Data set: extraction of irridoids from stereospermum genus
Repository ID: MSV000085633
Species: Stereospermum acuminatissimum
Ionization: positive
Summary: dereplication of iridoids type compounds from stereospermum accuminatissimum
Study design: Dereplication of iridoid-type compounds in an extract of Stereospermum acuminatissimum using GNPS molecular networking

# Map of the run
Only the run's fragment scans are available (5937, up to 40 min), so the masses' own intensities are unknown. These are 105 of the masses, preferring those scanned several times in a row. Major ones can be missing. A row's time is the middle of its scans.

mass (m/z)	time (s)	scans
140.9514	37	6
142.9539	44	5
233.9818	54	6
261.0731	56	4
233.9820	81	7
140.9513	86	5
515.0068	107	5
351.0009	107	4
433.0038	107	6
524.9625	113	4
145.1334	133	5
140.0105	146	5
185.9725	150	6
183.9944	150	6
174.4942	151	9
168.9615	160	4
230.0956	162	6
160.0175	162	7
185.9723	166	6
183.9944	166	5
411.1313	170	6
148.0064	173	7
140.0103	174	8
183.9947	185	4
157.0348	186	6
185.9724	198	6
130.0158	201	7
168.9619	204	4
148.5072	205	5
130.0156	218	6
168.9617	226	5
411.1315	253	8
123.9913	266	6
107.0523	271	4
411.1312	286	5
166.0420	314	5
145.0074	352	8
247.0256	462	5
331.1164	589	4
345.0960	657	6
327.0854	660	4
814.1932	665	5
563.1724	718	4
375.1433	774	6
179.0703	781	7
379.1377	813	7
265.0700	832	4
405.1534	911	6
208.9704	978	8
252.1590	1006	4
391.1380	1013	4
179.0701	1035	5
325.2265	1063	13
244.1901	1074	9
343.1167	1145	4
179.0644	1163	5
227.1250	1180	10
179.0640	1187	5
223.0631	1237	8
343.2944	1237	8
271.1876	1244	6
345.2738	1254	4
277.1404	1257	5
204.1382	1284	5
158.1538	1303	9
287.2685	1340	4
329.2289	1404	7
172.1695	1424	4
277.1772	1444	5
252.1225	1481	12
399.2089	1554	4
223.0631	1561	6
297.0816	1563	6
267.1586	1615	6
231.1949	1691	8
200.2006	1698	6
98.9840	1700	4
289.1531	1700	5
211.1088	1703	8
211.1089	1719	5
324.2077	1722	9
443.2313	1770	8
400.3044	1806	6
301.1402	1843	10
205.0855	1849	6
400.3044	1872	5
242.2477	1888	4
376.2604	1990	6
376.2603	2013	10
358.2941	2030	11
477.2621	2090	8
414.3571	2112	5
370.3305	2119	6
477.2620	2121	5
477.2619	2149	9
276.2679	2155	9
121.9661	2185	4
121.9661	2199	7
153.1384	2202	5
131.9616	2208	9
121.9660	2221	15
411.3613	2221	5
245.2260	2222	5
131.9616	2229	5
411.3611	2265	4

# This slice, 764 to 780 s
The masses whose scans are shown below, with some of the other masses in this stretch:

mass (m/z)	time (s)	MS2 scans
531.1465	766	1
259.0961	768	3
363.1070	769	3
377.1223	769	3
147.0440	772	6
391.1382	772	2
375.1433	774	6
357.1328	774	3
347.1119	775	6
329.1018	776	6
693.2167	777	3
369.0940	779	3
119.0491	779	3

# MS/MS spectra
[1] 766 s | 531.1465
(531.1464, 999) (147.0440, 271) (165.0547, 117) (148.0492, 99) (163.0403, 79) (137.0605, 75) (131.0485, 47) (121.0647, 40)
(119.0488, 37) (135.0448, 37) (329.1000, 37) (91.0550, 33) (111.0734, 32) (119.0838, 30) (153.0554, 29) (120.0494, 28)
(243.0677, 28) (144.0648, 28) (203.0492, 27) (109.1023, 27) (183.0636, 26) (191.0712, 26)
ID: By mass alone: 121.0647 C8H9O+. Formula: undetermined. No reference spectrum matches.

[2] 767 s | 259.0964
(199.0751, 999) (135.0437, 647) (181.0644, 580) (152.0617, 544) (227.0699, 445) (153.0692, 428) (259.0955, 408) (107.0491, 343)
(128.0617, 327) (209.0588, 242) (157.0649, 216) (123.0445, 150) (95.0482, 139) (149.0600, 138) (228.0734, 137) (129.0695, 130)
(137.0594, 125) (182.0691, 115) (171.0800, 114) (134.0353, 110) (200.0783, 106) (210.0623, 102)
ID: Assigned product ions: 227.0699 C14H11O3+, 199.0751 C13H11O2+, 181.0644 C13H9O+, 153.0692 C12H9+, 135.0437 C8H7O2+, 107.0491 C7H7O+. Level 2: Isorhapontigenin | C15H14O4 | [M+H]+ | COc1cc(C=Cc2cc(O)cc(O)c2)ccc1O. Class: Stilbenes.

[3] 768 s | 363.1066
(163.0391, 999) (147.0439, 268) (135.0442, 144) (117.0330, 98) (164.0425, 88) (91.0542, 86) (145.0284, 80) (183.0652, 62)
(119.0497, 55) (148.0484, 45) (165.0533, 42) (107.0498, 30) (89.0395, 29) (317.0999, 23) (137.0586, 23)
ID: Level 3: related to the [M+H-H2O]+ ion of Chlorogenic Acid, O=C(C=Cc1ccc(O)c(O)c1)OC1CC(O)(C(=O)O)CC(O)C1O, with +C2H2 (+26.0157 Da). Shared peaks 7, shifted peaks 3. That gives C18H19O8+. The formula is firmer than the structure.

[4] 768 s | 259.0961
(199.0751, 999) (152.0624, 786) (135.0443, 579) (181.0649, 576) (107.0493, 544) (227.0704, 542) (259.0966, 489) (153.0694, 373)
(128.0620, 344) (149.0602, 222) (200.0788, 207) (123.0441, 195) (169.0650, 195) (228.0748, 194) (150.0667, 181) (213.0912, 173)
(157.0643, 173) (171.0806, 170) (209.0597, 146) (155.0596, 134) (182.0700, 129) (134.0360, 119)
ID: Fragments: 199.0751 C13H11O2+, 181.0649 C13H9O+, 135.0443 C8H7O2+, 107.0493 C7H7O+. Isorhapontigenin, C15H14O4, [M+H]+, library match (level 2). SMILES COc1cc(C=Cc2cc(O)cc(O)c2)ccc1O A positional isomer or stereoisomer could give the same spectrum. Compound class: Phenylpropanoids and polyketides / Stilbenes.

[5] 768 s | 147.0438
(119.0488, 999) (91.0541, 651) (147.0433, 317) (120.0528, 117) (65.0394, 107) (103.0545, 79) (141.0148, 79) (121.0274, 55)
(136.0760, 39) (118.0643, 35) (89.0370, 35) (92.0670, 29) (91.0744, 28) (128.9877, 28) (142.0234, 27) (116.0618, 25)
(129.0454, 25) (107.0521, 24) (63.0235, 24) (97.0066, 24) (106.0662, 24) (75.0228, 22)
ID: Ion formula C9H7O2+; adduct and structure open. Possibly formed in the source.

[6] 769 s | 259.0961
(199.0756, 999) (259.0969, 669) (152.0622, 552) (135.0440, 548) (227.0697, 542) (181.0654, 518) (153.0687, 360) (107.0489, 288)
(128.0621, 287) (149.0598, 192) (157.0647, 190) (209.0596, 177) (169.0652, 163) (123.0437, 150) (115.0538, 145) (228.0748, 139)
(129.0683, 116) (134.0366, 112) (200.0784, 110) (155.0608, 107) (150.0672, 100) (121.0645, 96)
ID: C15H14O4, seen as [M+H]+. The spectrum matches Isorhapontigenin, COc1cc(C=Cc2cc(O)cc(O)c2)ccc1O (MSI level 2). Compound class: Stilbenes.

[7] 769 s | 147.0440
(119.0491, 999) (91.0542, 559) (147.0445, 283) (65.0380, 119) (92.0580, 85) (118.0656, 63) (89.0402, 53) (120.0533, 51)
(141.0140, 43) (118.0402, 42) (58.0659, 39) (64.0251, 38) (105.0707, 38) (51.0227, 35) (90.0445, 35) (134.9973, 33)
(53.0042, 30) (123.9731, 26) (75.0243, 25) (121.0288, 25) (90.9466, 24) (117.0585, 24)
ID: Assigned ions: 119.0491 C8H7O+, 91.0542 C7H7+, 65.0380 C5H5+. Ion formula C9H7O2+; adduct and structure open. Possibly formed in the source.

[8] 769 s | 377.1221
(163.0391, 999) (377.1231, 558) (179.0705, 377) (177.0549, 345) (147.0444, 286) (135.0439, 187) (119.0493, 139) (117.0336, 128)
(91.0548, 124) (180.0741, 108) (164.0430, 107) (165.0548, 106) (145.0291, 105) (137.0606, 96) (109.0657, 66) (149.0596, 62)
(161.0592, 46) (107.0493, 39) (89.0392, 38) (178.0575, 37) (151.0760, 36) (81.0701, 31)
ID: Ion C19H21O8+, likely [M+H]+ of C19H20O8; structure open. Likely class: Cinnamic acids and derivatives.

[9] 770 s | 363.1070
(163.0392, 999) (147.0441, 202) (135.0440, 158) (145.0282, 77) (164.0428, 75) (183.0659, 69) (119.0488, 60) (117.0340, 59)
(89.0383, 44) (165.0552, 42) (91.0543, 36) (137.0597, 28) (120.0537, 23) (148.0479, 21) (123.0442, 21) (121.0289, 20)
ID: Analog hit: Chlorogenic Acid | O=C(C=Cc1ccc(O)c(O)c1)OC1CC(O)(C(=O)O)CC(O)C1O | [M+H-H2O]+ | delta +26.0157 | +C2H2. 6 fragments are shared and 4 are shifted. That gives C18H19O8+. Most simply C2H2 more (two carbons and a double bond), position undetermined. The link is tentative.

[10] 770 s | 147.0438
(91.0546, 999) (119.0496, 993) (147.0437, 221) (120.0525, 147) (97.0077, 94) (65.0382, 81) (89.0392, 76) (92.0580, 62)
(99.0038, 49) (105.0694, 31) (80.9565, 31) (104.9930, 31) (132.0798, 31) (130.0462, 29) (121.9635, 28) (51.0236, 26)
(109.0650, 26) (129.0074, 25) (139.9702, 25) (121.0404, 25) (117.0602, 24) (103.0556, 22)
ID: Ion formula C9H7O2+; adduct and structure open.

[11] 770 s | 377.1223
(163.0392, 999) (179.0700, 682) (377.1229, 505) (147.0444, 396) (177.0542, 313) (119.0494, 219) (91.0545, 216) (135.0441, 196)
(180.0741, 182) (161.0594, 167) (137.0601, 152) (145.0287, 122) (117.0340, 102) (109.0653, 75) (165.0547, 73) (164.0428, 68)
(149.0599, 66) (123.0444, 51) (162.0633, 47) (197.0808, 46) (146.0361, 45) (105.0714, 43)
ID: Ion C19H21O8+, likely [M+H]+ of C19H20O8; structure open. Likely class: Cinnamic acids and derivatives.

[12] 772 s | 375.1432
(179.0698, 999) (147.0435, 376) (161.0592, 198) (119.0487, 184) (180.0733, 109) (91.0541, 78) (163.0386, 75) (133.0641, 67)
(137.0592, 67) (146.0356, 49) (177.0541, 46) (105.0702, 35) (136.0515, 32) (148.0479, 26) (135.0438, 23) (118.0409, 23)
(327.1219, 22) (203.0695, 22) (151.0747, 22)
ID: Ion C20H23O7+, likely [M+H]+ of C20H22O7; structure open.
Chance of each structure for C20H22O7 [M+H]+:
Erythro-Guaiacylglycerol-beta-coniferyl aldehyde ether, COc1cc(C(O)C(CO)Oc2ccc(C=CC=O)cc2OC)ccc1O (21%)
COc1cc(C(O)C(O)COc2ccc(C=CC=O)cc2OC)ccc1O (12%)
other (67%)

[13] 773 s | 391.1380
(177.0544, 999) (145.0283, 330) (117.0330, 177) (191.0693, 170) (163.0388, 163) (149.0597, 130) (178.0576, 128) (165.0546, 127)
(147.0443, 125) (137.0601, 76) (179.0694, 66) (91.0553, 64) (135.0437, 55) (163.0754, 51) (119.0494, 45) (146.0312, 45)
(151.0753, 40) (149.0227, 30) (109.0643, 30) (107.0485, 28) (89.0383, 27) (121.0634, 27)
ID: Ion C20H23O8+, likely [M+H]+ of C20H22O8; structure open.

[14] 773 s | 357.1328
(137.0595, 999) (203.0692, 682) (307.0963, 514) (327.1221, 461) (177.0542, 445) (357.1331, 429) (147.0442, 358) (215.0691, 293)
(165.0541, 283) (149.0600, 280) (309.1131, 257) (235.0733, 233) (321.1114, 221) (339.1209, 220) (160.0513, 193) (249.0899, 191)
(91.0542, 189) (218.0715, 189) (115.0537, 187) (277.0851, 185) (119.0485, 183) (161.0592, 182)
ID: Fragments: 327.1221 C19H19O5+, 307.0963 C19H15O4+, 137.0595 C8H9O2+. Ion formula C20H21O6+; adduct and structure open.

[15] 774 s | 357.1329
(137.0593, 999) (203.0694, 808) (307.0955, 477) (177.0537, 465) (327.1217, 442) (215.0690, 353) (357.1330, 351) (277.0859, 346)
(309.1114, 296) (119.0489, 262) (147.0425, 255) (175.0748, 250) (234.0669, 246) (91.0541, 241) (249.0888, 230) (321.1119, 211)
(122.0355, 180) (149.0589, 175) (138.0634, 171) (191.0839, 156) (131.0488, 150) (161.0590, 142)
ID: Assigned product ions: 307.0955 C19H15O4+, 203.0694 C12H11O3+, 177.0537 C10H9O3+, 137.0593 C8H9O2+. Ion formula C20H21O6+; adduct and structure open.

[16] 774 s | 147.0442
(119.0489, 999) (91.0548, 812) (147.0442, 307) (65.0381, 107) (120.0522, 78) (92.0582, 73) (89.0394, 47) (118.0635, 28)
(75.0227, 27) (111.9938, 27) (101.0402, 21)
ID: Ion formula C9H7O2+; adduct and structure open.

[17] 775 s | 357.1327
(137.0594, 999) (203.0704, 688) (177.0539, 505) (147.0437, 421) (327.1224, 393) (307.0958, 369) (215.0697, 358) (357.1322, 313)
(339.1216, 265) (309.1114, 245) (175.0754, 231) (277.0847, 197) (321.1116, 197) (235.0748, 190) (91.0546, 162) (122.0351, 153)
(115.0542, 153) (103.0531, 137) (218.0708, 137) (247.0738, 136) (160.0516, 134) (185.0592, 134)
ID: Ion formula C20H21O6+; adduct and structure open.

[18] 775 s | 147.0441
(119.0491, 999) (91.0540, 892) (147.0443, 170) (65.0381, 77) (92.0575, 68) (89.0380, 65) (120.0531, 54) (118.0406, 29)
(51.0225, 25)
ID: Peaks explained: 119.0491 C8H7O+, 91.0540 C7H7+. Ion formula C9H7O2+; adduct and structure open.

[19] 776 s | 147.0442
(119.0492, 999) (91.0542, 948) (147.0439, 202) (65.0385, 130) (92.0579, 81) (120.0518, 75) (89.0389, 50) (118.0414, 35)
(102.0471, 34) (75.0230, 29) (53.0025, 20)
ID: Peaks explained: 119.0492 C8H7O+, 91.0542 C7H7+, 65.0385 C5H5+. Ion formula C9H7O2+; adduct and structure open.

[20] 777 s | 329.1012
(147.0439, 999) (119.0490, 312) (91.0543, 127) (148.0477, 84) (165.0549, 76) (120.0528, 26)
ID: Fragment formulas: 165.0549 C9H9O3+, 147.0439 C9H7O2+, 119.0490 C8H7O+, 91.0543 C7H7+. Ion formula probably C18H17O6+.

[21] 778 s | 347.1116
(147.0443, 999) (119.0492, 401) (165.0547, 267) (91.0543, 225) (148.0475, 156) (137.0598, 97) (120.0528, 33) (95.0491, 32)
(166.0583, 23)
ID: Fragments: 165.0547 C9H9O3+, 147.0443 C9H7O2+, 137.0598 C8H9O2+, 119.0492 C8H7O+, 91.0543 C7H7+. Ion formula probably C18H19O7+. Likely class: Cinnamic acids and derivatives.

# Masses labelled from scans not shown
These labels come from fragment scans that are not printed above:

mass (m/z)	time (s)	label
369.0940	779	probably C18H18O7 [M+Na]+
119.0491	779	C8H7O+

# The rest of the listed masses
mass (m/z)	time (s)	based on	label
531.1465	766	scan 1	no label
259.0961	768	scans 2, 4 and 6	putatively Isorhapontigenin, C15H14O4 [M+H]+
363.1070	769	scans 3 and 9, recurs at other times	C18H19O8+ (perhaps background, or a peak's tail)
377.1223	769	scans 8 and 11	probably C19H20O8 [M+H]+
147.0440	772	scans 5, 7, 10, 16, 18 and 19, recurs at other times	C9H7O2+ (perhaps background, or a peak's tail)
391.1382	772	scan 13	probably C20H22O8 [M+H]+
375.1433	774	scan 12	probably C20H22O7 [M+H]+
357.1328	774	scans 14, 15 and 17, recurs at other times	C20H21O6+ (perhaps background, or a peak's tail)
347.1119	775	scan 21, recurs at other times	tentatively C18H19O7+ (perhaps background, or a peak's tail)
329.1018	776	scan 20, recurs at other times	tentatively C18H17O6+ (perhaps background, or a peak's tail)
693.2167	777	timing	probably [2M+H]+ of the molecule that gives 369.0940 (C18H18O7)

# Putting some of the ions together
- At 779 s, 2 masses probably come from one molecule, C18H18O7: 369.0940 [M+Na]+ and 693.2167 [2M+H]+.